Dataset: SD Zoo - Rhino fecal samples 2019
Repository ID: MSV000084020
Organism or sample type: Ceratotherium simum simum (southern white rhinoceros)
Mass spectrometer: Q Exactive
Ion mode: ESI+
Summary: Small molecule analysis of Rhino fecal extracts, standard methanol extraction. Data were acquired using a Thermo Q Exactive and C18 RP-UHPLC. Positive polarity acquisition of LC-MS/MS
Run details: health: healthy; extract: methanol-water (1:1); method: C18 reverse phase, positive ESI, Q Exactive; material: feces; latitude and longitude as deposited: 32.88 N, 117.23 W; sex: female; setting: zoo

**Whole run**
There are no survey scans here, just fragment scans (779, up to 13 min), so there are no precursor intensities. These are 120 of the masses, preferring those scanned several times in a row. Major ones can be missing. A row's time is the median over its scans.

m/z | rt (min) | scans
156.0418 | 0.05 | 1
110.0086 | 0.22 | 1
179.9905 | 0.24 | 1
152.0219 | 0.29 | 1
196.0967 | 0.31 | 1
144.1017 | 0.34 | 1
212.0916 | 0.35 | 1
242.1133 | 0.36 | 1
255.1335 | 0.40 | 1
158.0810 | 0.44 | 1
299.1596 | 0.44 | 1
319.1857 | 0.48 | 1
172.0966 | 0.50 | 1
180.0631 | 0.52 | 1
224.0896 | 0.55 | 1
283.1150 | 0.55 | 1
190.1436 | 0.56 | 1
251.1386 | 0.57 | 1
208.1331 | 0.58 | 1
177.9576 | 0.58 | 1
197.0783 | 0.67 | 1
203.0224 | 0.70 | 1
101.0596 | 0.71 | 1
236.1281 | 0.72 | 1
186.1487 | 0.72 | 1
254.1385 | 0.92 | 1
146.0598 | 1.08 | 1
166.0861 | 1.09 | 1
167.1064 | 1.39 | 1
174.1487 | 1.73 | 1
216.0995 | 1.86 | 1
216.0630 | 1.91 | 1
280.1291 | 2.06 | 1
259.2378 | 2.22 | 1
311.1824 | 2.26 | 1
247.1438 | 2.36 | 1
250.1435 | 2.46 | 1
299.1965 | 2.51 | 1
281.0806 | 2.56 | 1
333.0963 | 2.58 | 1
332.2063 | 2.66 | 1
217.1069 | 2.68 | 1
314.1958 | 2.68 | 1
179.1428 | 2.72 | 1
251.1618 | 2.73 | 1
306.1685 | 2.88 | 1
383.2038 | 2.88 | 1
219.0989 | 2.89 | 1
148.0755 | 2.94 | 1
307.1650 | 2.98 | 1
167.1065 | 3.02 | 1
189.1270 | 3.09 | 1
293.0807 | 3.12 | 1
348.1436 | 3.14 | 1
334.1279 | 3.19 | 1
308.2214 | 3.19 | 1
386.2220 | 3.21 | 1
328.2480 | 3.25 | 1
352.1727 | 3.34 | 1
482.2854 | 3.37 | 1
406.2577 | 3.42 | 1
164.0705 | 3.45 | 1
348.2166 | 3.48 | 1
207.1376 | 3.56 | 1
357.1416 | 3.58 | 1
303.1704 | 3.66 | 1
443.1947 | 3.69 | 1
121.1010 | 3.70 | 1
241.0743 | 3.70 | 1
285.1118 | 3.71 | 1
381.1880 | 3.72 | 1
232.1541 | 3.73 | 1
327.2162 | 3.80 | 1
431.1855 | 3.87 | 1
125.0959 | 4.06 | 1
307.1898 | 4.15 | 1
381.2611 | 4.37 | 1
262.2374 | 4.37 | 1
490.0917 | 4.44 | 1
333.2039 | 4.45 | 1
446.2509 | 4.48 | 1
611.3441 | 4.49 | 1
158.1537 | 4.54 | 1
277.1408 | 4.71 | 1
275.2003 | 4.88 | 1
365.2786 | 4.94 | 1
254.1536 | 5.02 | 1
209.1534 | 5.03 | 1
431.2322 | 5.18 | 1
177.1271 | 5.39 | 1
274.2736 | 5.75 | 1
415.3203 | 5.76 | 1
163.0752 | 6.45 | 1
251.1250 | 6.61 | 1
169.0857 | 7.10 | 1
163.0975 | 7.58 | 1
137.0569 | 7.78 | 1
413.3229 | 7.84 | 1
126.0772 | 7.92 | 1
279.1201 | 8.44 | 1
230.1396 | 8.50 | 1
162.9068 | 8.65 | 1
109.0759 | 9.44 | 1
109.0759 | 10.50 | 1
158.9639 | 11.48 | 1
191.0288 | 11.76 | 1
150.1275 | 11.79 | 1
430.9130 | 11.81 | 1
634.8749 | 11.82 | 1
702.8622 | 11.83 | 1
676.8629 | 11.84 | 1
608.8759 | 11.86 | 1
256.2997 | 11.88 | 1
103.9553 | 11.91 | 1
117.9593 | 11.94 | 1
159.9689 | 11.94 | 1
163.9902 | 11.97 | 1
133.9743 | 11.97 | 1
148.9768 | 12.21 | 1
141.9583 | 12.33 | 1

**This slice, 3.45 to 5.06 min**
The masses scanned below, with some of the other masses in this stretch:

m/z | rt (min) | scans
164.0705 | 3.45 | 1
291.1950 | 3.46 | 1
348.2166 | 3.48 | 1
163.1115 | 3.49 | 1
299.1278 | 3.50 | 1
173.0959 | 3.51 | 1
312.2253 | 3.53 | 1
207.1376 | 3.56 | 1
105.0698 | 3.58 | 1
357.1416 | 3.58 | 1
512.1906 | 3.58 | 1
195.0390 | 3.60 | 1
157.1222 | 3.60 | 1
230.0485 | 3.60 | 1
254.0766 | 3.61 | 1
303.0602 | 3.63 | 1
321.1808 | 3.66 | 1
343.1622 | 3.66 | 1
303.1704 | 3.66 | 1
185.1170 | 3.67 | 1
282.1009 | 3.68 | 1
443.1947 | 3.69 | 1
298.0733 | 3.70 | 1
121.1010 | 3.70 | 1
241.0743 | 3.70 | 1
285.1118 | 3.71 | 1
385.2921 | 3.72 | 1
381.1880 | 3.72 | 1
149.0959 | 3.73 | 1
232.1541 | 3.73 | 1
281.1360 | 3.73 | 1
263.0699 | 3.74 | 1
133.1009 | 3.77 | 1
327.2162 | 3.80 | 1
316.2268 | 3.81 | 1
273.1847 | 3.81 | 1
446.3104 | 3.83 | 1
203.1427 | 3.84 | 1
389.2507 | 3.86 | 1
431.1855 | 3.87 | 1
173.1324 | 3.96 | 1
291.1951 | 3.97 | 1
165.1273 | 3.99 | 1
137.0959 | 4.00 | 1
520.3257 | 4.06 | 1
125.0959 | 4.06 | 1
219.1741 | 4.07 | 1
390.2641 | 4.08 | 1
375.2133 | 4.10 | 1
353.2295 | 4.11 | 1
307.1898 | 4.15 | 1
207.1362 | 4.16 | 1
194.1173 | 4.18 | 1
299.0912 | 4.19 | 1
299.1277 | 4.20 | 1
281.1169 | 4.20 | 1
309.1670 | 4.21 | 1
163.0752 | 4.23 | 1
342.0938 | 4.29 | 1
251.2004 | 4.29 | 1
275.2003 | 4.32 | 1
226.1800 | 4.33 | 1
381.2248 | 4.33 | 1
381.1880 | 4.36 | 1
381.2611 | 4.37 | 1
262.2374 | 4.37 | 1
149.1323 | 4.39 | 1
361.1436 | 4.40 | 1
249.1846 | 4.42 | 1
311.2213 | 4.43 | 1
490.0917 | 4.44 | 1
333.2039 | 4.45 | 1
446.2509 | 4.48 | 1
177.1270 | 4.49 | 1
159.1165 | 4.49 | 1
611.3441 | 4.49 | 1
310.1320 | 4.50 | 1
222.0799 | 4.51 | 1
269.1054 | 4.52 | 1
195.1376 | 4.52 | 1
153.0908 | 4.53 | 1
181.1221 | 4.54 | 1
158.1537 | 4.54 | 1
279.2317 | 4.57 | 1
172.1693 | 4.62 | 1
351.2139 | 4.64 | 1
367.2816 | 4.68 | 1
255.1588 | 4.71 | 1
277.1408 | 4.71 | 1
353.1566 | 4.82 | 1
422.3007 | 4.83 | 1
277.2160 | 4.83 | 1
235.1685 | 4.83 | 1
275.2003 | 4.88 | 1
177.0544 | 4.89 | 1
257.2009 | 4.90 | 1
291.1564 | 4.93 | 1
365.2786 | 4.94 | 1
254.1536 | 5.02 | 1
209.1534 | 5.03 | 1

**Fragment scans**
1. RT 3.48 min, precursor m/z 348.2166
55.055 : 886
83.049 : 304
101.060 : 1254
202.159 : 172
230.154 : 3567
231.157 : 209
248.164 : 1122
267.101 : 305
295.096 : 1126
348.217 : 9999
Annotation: Best ion formula, uncertain: C20H30NO4+.
Structure candidates for C20H30NO4 [M]+, most likely first:
- O=C(O)CCCCCCCC=Cc1cccc[n+]1CCCCC(=O)O (in silico) 13%
- O=C(O)CCCCCCCC=Cc1ccc[n+](CCCCC(=O)O)c1 (in silico) 4%
- something else 83%
Assigned peaks:
- 348.217: C20H30NO4+ precursor
- 248.164: C15H22NO2+
- 230.154: C15H20NO+
- 202.159: C14H20N+
- 101.060: C5H9O2+
- 83.049: C5H7O+
- 55.055: C4H7+

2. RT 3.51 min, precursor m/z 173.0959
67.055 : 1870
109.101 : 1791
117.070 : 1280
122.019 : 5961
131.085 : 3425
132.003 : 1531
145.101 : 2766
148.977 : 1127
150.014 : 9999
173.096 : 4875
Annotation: Ion formula C12H13O+; adduct and structure open.

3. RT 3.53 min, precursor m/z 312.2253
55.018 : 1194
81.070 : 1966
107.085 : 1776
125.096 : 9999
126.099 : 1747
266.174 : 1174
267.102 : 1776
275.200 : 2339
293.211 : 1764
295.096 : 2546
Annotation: Best ion formula, uncertain: C18H31O4+. What was isolated is the M+1 isotope of that ion.

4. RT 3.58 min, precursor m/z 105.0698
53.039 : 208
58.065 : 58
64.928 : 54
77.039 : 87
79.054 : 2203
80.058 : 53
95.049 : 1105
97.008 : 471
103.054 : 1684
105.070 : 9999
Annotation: Ion formula C8H9+; adduct and structure open.

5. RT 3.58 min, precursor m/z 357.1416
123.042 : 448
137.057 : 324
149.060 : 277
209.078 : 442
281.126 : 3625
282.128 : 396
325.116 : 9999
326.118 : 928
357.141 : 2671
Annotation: C17H22N2NaO5+; most likely C17H22N2O5 as [M+Na]+. No structure assigned. Class: Carboxylic acids and derivatives.
Assigned peaks:
- 357.141: C17H22N2NaO5+ precursor
- 325.116: C16H18N2NaO4+ (loss of CH4O)
- 281.126: C15H18N2NaO2+ (loss of C2H4O3)
- 209.078: C9H14NaO4+
- 123.042: C5H8NaO2+

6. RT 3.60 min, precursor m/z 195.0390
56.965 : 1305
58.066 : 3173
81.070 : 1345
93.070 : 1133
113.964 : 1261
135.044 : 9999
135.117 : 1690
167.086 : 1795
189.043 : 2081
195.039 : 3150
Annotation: Not annotated.

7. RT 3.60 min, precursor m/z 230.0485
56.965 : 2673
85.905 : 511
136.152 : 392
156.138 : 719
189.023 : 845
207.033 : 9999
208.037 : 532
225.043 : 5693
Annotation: Likely siloxane background ion.

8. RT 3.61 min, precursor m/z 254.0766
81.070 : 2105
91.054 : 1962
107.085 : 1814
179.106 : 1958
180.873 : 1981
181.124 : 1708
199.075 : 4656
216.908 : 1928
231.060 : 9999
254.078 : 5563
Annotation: Unknown.

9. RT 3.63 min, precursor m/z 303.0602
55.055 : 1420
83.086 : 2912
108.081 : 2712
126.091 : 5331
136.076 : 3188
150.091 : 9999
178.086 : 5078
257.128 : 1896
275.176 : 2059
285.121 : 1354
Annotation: By mass alone: 136.076 C8H10NO+, 108.081 C7H10N+, 83.086 C6H11+, 55.055 C4H7+.

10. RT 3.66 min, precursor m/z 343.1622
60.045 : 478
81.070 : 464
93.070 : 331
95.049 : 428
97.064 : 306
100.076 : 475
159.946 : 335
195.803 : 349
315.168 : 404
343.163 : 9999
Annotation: Best ion formula, uncertain: C17H24N2NaO4+. This scan alone may not settle the call.
Assigned peaks:
- 343.163: C17H24N2NaO4+ precursor
- 315.168: C16H24N2NaO3+ (loss of CO)
- 100.076: C5H10NO+
- 97.064: C6H9O+
- 95.049: C6H7O+
- 93.070: C7H9+
- 81.070: C6H9+
- 60.045: C2H6NO+

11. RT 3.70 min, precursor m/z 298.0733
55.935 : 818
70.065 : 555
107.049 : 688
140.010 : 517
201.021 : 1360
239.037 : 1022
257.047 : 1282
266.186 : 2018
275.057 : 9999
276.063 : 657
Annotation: By mass alone: 107.049 C7H7O+, 70.065 C4H8N+.

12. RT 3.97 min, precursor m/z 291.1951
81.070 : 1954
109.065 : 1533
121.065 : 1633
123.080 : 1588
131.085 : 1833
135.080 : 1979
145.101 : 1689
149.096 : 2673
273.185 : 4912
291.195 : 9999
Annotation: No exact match. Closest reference: FA 18:2;O3 ([M+H-2H2O]+ 293.2111), shifted by -2.0157 (-H2). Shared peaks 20, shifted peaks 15. Ion formula C18H27O3+. Treat the relationship as a lead only.
Assigned peaks:
- 291.195: C18H27O3+ precursor
- 273.185: C18H25O2+ (loss of H2O)
- 149.096: C10H13O+
- 145.101: C11H13+
- 135.080: C9H11O+
- 131.085: C10H11+
- 123.080: C8H11O+
- 121.065: C8H9O+
- 109.065: C7H9O+
- 81.070: C6H9+

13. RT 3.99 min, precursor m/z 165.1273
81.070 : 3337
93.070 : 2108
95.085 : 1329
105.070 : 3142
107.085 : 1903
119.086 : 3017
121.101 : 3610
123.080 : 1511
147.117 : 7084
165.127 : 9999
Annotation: Ion formula C11H17O+; adduct and structure open. Class: Organooxygen compounds.
Assigned peaks:
- 165.127: C11H17O+ precursor
- 147.117: C11H15+ (loss of H2O)
- 123.080: C8H11O+ (loss of C3H6)
- 121.101: C9H13+ (loss of C2H4O)
- 119.086: C9H11+ (loss of C2H6O)
- 107.085: C8H11+ (loss of C3H6O)
- 105.070: C8H9+ (loss of C3H8O)
- 95.085: C7H11+ (loss of C4H6O)
- 93.070: C7H9+ (loss of C4H8O)
- 81.070: C6H9+ (loss of C5H8O)

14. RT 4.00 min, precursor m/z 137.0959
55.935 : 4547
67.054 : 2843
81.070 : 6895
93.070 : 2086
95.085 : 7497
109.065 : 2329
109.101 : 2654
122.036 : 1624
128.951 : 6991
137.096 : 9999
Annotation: Ion formula C9H13O+; adduct and structure open.
Assigned peaks:
- 137.096: C9H13O+ precursor
- 109.101: C8H13+ (loss of CO)
- 109.065: C7H9O+ (loss of C2H4)
- 95.085: C7H11+ (loss of C2H2O)
- 93.070: C7H9+ (loss of C2H4O)
- 81.070: C6H9+ (loss of C3H4O)
- 67.054: C5H7+ (loss of C4H6O)

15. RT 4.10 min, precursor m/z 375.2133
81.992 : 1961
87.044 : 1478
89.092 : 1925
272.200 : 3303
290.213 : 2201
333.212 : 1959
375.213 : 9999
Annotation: Best ion formula, uncertain: C20H32NaO5+. Another ion of the same compound would help confirm this.

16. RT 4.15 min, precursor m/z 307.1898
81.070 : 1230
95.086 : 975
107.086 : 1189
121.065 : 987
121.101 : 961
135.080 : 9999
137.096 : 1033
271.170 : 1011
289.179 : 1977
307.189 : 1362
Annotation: Ion formula C18H27O4+; adduct and structure open.
Assigned peaks:
- 307.189: C18H27O4+ precursor
- 271.170: C18H23O2+ (loss of 2 H2O)
- 137.096: C9H13O+
- 135.080: C9H11O+
- 121.101: C9H13+
- 121.065: C8H9O+
- 107.086: C8H11+
- 95.086: C7H11+
- 81.070: C6H9+

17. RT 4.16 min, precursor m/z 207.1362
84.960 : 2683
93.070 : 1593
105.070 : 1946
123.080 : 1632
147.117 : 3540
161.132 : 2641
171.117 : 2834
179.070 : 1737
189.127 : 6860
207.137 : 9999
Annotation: Ion formula C13H19O2+; adduct and structure open.
Assigned peaks:
- 207.137: C13H19O2+ precursor
- 189.127: C13H17O+ (loss of H2O)
- 171.117: C13H15+ (loss of 2 H2O)
- 161.132: C12H17+ (loss of CH2O2)
- 147.117: C11H15+ (loss of C2H4O2)
- 123.080: C8H11O+ (loss of C5H8O)
- 105.070: C8H9+
- 93.070: C7H9+

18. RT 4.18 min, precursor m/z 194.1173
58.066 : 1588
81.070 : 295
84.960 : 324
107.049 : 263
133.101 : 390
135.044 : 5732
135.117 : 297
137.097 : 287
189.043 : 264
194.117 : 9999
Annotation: Ion formula C11H16NO2+; adduct and structure open.
Assigned peaks:
- 194.117: C11H16NO2+ precursor
- 137.097: C9H13O+ (loss of C2H3NO)
- 135.117: C10H15+ (loss of CHNO2)
- 135.044: C8H7O2+ (loss of C3H9N)
- 133.101: C10H13+ (loss of CH3NO2)
- 107.049: C7H7O+ (loss of C4H9NO)
- 81.070: C6H9+
- 58.066: C3H8N+

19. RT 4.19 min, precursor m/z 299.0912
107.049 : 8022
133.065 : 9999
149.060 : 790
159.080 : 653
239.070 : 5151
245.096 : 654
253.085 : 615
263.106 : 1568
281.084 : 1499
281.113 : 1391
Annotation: Ion formula C17H15O5+; adduct and structure open.
Assigned peaks:
- 253.085: C16H13O3+ (loss of CH2O2)
- 239.070: C15H11O3+ (loss of C2H4O2)
- 159.080: C11H11O+
- 149.060: C9H9O2+
- 133.065: C9H9O+
- 107.049: C7H7O+

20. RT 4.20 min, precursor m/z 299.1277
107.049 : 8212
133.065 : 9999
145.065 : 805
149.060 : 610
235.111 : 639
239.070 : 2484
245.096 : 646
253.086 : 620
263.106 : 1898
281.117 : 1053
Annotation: [M+H]+, C18H18O4, C1(Cc2cccc(O)c2)C(=O)OCC1Cc1cccc(O)c1, Enterolactone [level 2].
Assigned peaks:
- 281.117: C18H17O3+ (loss of H2O)
- 263.106: C18H15O2+ (loss of 2 H2O)
- 245.096: C18H13O+ (loss of 3 H2O)
- 235.111: C17H15O+ (loss of CH2O2 + H2O)
- 149.060: C9H9O2+
- 145.065: C10H9O+
- 133.065: C9H9O+
- 107.049: C7H7O+ (*Cc1cccc(O)c1)

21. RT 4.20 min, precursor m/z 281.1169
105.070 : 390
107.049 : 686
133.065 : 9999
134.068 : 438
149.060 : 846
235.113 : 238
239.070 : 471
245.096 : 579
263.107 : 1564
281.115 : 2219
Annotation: Appears at about the same time as scan 20, and together they fit one molecule, C18H18O4, as [M+H]+ there and [M+H-H2O]+ here. So this ion is probably C18H17O3+.
Assigned peaks:
- 281.115: C18H17O3+ precursor
- 263.107: C18H15O2+ (loss of H2O)
- 245.096: C18H13O+ (loss of 2 H2O)
- 239.070: C15H11O3+ (loss of C3H6)
- 149.060: C9H9O2+
- 133.065: C9H9O+
- 107.049: C7H7O+

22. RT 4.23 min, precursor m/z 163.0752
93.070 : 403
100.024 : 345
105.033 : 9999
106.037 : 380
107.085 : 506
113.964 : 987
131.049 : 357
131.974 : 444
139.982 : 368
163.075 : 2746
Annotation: Ion formula C10H11O2+; adduct and structure open.
Structure candidates, most likely first:
- 3-hydroxypropyl benzoate, O=C(OCCCO)c1ccccc1 as [M+H-H2O]+ 5%
- Benzoylacetone, CC(=O)CC(=O)c1ccccc1 as [M+H]+ 5%
- Allyl benzoate, C=CCOC(=O)c1ccccc1 as [M+H]+ 4%
- something else 86%
Assigned peaks:
- 163.075: C10H11O2+ precursor
- 107.085: C8H11+ (loss of C2O2)
- 105.033: C7H5O+ (loss of C3H6O)
- 93.070: C7H9+ (loss of C3H2O2)

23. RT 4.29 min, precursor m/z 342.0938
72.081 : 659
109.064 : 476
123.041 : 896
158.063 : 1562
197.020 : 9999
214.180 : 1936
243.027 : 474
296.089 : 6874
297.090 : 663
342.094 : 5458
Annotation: C14H20N3O3S2+; most likely C14H19N3O3S2 as [M+H]+. No structure assigned. Class: Carboxylic acids and derivatives.
Structure candidates for C14H19N3O3S2 [M+H]+, most likely first:
- CCc1nc(C2=NC(C(=O)NC(C(=O)O)C(C)C)CS2)cs1 (in silico) 11%
- something else 89%
Assigned peaks:
- 342.094: C14H20N3O3S2+ precursor
- 296.089: C13H18N3OS2+ (loss of CH2O2)
- 197.020: C8H9N2S2+
- 158.063: C7H12NOS+
- 109.064: C7H9O+
- 72.081: C4H10N+

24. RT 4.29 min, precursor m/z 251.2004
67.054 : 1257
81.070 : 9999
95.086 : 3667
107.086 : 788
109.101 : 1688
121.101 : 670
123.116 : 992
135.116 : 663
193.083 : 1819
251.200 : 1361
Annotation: Ion formula C16H27O2+; adduct and structure open.
Assigned peaks:
- 251.200: C16H27O2+ precursor
- 135.116: C10H15+
- 123.116: C9H15+
- 121.101: C9H13+
- 109.101: C8H13+
- 107.086: C8H11+
- 95.086: C7H11+
- 81.070: C6H9+
- 67.054: C5H7+

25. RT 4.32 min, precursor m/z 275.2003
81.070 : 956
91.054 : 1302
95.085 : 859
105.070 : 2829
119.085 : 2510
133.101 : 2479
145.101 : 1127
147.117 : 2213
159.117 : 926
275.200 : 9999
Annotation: Ion formula C18H27O2+; adduct and structure open.
Assigned peaks:
- 275.200: C18H27O2+ precursor
- 159.117: C12H15+
- 147.117: C11H15+
- 145.101: C11H13+
- 133.101: C10H13+
- 119.085: C9H11+
- 105.070: C8H9+
- 95.085: C7H11+
- 91.054: C7H7+
- 81.070: C6H9+

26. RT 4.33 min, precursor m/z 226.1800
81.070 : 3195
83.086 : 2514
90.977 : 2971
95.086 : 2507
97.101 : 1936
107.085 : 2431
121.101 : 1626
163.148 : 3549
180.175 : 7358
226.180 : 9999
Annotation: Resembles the [M+H-H2O]+ spectrum of FA 13:1;O2 (m/z 227.1642); the precursor differs by +HN -O. (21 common, 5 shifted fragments) Ion formula C13H24NO2+. Most simply O replaced by NH (such as acid to amide), position undetermined. The formula is firmer than the structure.
Assigned peaks:
- 226.180: C13H24NO2+ precursor
- 180.175: C12H22N+ (loss of CH2O2)
- 163.148: C12H19+ (loss of CH5NO2)
- 121.101: C9H13+
- 107.085: C8H11+
- 97.101: C7H13+
- 95.086: C7H11+
- 83.086: C6H11+
- 81.070: C6H9+

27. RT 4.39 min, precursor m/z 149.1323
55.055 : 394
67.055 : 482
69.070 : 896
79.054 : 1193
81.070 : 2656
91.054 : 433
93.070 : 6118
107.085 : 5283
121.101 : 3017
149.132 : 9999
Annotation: Ion formula C11H17+; adduct and structure open.
Assigned peaks:
- 149.132: C11H17+ precursor
- 121.101: C9H13+ (loss of C2H4)
- 107.085: C8H11+ (loss of C3H6)
- 93.070: C7H9+ (loss of C4H8)
- 91.054: C7H7+ (loss of C4H10)
- 81.070: C6H9+ (loss of C5H8)
- 79.054: C6H7+ (loss of C5H10)
- 69.070: C5H9+ (loss of C6H8)
- 67.055: C5H7+ (loss of C6H10)
- 55.055: C4H7+ (loss of C7H10)

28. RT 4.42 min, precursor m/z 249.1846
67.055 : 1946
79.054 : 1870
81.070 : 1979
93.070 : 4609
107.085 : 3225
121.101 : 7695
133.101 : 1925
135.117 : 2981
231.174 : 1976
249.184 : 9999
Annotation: Ion formula C16H25O2+; adduct and structure open.
Assigned peaks:
- 249.184: C16H25O2+ precursor
- 231.174: C16H23O+ (loss of H2O)
- 135.117: C10H15+
- 133.101: C10H13+
- 121.101: C9H13+
- 107.085: C8H11+
- 93.070: C7H9+
- 81.070: C6H9+
- 79.054: C6H7+
- 67.055: C5H7+

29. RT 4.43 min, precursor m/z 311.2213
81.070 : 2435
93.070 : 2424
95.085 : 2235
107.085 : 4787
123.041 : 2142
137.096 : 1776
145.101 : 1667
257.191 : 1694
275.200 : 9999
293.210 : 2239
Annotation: Ion formula C18H31O4+; adduct and structure open. Class: Fatty Acyls.
Assigned peaks:
- 293.210: C18H29O3+ (loss of H2O)
- 275.200: C18H27O2+ (loss of 2 H2O)
- 145.101: C11H13+
- 137.096: C9H13O+
- 107.085: C8H11+
- 95.085: C7H11+
- 93.070: C7H9+
- 81.070: C6H9+

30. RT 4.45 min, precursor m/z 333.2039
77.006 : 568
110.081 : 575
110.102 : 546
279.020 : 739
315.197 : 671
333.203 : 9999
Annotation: Ion formula C18H30NaO4+; adduct and structure open. Another ion of the same compound would help confirm this.

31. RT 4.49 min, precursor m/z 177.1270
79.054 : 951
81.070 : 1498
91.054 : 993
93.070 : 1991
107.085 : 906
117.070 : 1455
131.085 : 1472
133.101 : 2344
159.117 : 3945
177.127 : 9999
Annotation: Ion formula C12H17O+; adduct and structure open.
Assigned peaks:
- 177.127: C12H17O+ precursor
- 159.117: C12H15+ (loss of H2O)
- 133.101: C10H13+ (loss of C2H4O)
- 131.085: C10H11+ (loss of C2H6O)
- 117.070: C9H9+ (loss of C3H8O)
- 107.085: C8H11+ (loss of C4H6O)
- 93.070: C7H9+ (loss of C5H8O)
- 91.054: C7H7+ (loss of C5H10O)
- 81.070: C6H9+ (loss of C6H8O)
- 79.054: C6H7+ (loss of C6H10O)

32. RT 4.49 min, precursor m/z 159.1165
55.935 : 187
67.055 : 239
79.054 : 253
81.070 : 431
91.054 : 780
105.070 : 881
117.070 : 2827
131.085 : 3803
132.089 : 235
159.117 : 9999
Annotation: Ion formula C12H15+; adduct and structure open.
Assigned peaks:
- 159.117: C12H15+ precursor
- 131.085: C10H11+ (loss of C2H4)
- 117.070: C9H9+ (loss of C3H6)
- 105.070: C8H9+ (loss of C4H6)
- 91.054: C7H7+ (loss of C5H8)
- 81.070: C6H9+ (loss of C6H6)
- 79.054: C6H7+ (loss of C6H8)
- 67.055: C5H7+ (loss of C7H8)

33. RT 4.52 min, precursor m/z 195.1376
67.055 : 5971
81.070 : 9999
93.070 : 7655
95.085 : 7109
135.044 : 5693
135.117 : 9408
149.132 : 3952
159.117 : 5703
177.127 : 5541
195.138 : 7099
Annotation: Ion formula C12H19O2+; adduct and structure open.
Assigned peaks:
- 195.138: C12H19O2+ precursor
- 177.127: C12H17O+ (loss of H2O)
- 159.117: C12H15+ (loss of 2 H2O)
- 149.132: C11H17+ (loss of CH2O2)
- 135.117: C10H15+ (loss of C2H4O2)
- 95.085: C7H11+
- 93.070: C7H9+
- 81.070: C6H9+
- 67.055: C5H7+

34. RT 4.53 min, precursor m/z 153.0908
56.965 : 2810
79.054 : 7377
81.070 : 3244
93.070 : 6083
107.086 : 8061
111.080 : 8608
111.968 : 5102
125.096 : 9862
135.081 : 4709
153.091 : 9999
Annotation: Ion formula C9H13O2+; adduct and structure open.
Assigned peaks:
- 153.091: C9H13O2+ precursor
- 135.081: C9H11O+ (loss of H2O)
- 125.096: C8H13O+ (loss of CO)
- 111.080: C7H11O+ (loss of C2H2O)
- 107.086: C8H11+ (loss of CH2O2)
- 93.070: C7H9+ (loss of C2H4O2)
- 81.070: C6H9+ (loss of C3H4O2)
- 79.054: C6H7+ (loss of C3H6O2)

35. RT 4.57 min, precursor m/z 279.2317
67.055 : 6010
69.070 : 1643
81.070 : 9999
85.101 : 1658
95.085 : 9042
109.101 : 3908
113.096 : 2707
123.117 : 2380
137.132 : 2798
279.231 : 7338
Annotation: Ion formula C18H31O2+; adduct and structure open. Class: Fatty Acyls.
Assigned peaks:
- 279.231: C18H31O2+ precursor
- 137.132: C10H17+
- 123.117: C9H15+
- 113.096: C7H13O+
- 109.101: C8H13+
- 95.085: C7H11+
- 85.101: C6H13+
- 81.070: C6H9+
- 69.070: C5H9+
- 67.055: C5H7+

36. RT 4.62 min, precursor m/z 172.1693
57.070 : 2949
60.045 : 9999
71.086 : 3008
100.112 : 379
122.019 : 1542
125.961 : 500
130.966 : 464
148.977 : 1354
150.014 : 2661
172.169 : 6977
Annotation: C10H22NO+; most likely C10H21NO as [M+H]+. No structure assigned.
Structure candidates for C10H21NO [M+H]+, most likely first:
- N-octan-3-ylacetamide, CCCCCC(CC)NC(C)=O 10%
- something else 90%
Assigned peaks:
- 172.169: C10H22NO+ precursor
- 71.086: C5H11+
- 60.045: C2H6NO+
- 57.070: C4H9+

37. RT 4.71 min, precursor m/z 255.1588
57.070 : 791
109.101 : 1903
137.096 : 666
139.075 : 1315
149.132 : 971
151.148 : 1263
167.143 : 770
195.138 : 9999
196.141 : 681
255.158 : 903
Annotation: Ion formula C14H23O4+; adduct and structure open.
Assigned peaks:
- 255.158: C14H23O4+ precursor
- 195.138: C12H19O2+ (loss of C2H4O2)
- 167.143: C11H19O+ (loss of C3H4O3)
- 151.148: C11H19+
- 149.132: C11H17+
- 139.075: C8H11O2+
- 137.096: C9H13O+
- 109.101: C8H13+
- 57.070: C4H9+

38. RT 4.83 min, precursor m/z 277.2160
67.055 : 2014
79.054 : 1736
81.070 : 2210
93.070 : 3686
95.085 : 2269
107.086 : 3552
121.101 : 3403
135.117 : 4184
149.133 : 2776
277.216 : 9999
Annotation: Ion formula C18H29O2+; adduct and structure open.
Assigned peaks:
- 277.216: C18H29O2+ precursor
- 149.133: C11H17+
- 135.117: C10H15+
- 121.101: C9H13+
- 107.086: C8H11+
- 95.085: C7H11+
- 93.070: C7H9+
- 81.070: C6H9+
- 79.054: C6H7+
- 67.055: C5H7+

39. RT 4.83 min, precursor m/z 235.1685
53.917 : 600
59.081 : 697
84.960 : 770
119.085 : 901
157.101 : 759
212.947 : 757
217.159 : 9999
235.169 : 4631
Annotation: Ion formula C15H23O2+; adduct and structure open. Possibly formed in the source.
Assigned peaks:
- 235.169: C15H23O2+ precursor
- 217.159: C15H21O+ (loss of H2O)
- 157.101: C12H13+
- 119.085: C9H11+

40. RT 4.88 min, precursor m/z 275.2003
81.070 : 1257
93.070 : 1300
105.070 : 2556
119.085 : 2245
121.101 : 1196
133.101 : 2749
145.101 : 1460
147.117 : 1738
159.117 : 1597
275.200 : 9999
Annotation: Ion formula C18H27O2+; adduct and structure open.
Assigned peaks:
- 275.200: C18H27O2+ precursor
- 159.117: C12H15+
- 147.117: C11H15+
- 145.101: C11H13+
- 133.101: C10H13+
- 121.101: C9H13+
- 119.085: C9H11+
- 105.070: C8H9+
- 93.070: C7H9+
- 81.070: C6H9+

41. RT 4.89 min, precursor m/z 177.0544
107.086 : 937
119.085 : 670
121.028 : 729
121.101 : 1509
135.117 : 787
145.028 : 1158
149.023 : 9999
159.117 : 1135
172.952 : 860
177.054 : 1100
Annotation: Ion formula C10H9O3+; adduct and structure open.
Structure candidates for C10H10O4 [M+H-H2O]+, most likely first:
- Monoethyl phthalate, CCOC(=O)c1ccccc1C(=O)O 19%
- something else 81%
Assigned peaks:
- 177.054: C10H9O3+ precursor
- 149.023: C8H5O3+ (loss of C2H4)
- 145.028: C9H5O2+ (loss of CH4O)
- 121.028: C7H5O2+ (loss of C3H4O)

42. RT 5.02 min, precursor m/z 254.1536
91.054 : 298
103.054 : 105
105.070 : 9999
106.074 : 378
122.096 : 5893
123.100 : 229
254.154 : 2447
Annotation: C17H20NO+; most likely C17H19NO as [M+H]+. No structure assigned. Class: Fatty Acyls.
Assigned peaks:
- 254.154: C17H20NO+ precursor
- 122.096: C8H12N+
- 105.070: C8H9+

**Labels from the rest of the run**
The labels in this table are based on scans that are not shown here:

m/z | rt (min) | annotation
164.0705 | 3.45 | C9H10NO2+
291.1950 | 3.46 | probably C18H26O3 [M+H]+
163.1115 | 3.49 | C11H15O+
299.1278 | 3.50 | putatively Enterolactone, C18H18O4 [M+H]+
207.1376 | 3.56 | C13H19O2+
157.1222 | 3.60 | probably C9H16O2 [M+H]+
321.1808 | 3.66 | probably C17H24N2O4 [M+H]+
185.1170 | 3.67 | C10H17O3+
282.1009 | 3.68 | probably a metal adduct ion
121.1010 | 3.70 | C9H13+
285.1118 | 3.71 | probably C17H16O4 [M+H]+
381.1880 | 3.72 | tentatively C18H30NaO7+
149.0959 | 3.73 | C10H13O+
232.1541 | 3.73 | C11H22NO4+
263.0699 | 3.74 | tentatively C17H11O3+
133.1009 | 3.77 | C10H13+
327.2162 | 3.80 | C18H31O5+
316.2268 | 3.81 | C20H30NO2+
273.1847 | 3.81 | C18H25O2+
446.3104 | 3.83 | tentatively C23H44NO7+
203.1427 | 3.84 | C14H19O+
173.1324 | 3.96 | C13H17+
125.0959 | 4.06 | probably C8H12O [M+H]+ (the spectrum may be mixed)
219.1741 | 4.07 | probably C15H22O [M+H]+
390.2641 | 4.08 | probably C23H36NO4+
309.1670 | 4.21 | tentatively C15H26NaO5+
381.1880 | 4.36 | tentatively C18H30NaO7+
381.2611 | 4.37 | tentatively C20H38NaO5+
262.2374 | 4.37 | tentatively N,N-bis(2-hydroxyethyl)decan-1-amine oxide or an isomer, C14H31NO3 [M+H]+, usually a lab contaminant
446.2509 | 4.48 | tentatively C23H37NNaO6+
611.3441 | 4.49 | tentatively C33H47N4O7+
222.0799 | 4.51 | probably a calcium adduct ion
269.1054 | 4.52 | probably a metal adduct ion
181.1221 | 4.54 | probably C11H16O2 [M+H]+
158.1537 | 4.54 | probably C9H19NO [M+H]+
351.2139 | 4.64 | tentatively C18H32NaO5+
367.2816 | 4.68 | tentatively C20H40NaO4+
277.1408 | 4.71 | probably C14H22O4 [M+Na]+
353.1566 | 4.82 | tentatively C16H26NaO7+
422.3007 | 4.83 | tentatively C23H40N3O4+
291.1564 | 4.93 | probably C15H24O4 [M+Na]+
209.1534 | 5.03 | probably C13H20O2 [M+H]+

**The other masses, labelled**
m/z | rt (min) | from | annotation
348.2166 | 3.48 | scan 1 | tentatively C20H30NO4+
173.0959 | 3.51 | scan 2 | probably C12H13O+
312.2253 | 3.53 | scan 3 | perhaps an isotope peak of C18H31O4+
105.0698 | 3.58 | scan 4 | probably C8H9+
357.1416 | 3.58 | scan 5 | probably C17H22N2O5 [M+Na]+
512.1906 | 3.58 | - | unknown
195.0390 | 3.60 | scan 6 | unknown
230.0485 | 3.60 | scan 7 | probably a siloxane background ion
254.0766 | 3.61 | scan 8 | unknown
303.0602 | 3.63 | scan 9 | unknown
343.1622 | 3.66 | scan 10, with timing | probably [M+Na]+ of the molecule that gives 321.1808 (C17H24N2O4)
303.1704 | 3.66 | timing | probably [M+H-H2O]+ of the molecule that gives 321.1808 (C17H24N2O4)
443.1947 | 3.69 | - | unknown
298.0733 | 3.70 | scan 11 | unknown
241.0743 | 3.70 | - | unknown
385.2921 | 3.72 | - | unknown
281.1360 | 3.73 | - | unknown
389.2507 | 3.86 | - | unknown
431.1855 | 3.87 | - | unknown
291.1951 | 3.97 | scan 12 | C18H27O3+
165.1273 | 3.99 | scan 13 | C11H17O+
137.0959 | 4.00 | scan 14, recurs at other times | C9H13O+ (perhaps background, or a peak's tail)
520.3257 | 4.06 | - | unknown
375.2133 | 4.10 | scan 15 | tentatively C20H32NaO5+
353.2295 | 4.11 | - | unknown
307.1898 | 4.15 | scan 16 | C18H27O4+
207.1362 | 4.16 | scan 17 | C13H19O2+
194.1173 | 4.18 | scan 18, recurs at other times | C11H16NO2+ (perhaps background, or a peak's tail)
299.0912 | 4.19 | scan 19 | C17H15O5+
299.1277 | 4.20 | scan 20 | putatively Enterolactone, C18H18O4 [M+H]+
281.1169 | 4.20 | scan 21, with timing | probably [M+H-H2O]+ of the molecule that gives 299.1277 (putatively Enterolactone)
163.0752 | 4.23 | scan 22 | C10H11O2+
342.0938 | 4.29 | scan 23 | probably C14H19N3O3S2 [M+H]+
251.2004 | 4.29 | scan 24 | C16H27O2+
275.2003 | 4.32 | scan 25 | C18H27O2+
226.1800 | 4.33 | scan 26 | C13H24NO2+
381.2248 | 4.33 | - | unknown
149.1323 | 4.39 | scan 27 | C11H17+
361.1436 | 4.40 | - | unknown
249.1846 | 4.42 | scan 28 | C16H25O2+
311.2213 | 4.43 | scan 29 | C18H31O4+
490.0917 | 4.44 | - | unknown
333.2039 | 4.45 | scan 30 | probably C18H30NaO4+
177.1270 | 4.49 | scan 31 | C12H17O+
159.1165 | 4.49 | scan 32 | C12H15+
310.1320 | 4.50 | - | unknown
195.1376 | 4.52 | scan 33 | C12H19O2+
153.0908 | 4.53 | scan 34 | C9H13O2+
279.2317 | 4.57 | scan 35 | C18H31O2+
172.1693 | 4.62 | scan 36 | probably C10H21NO [M+H]+
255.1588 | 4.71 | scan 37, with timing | probably [M+H]+ of the molecule that gives 277.1408 (C14H22O4)
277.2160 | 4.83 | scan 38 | C18H29O2+
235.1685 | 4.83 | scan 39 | C15H23O2+
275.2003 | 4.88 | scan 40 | C18H27O2+
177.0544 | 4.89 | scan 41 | C10H9O3+
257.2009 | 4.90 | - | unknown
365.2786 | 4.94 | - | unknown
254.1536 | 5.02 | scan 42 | probably C17H19NO [M+H]+

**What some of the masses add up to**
- At 3.66 min, 3 masses probably come from one molecule, C17H24N2O4: 321.1808 [M+H]+, 343.1622 [M+Na]+ and 303.1704 [M+H-H2O]+.
- At 4.20 min, 2 masses probably come from one molecule, putatively Enterolactone (C18H18O4): 299.1277 [M+H]+ and 281.1169 [M+H-H2O]+.
- At 4.71 min, 2 masses probably come from one molecule, C14H22O4: 277.1408 [M+Na]+ and 255.1588 [M+H]+.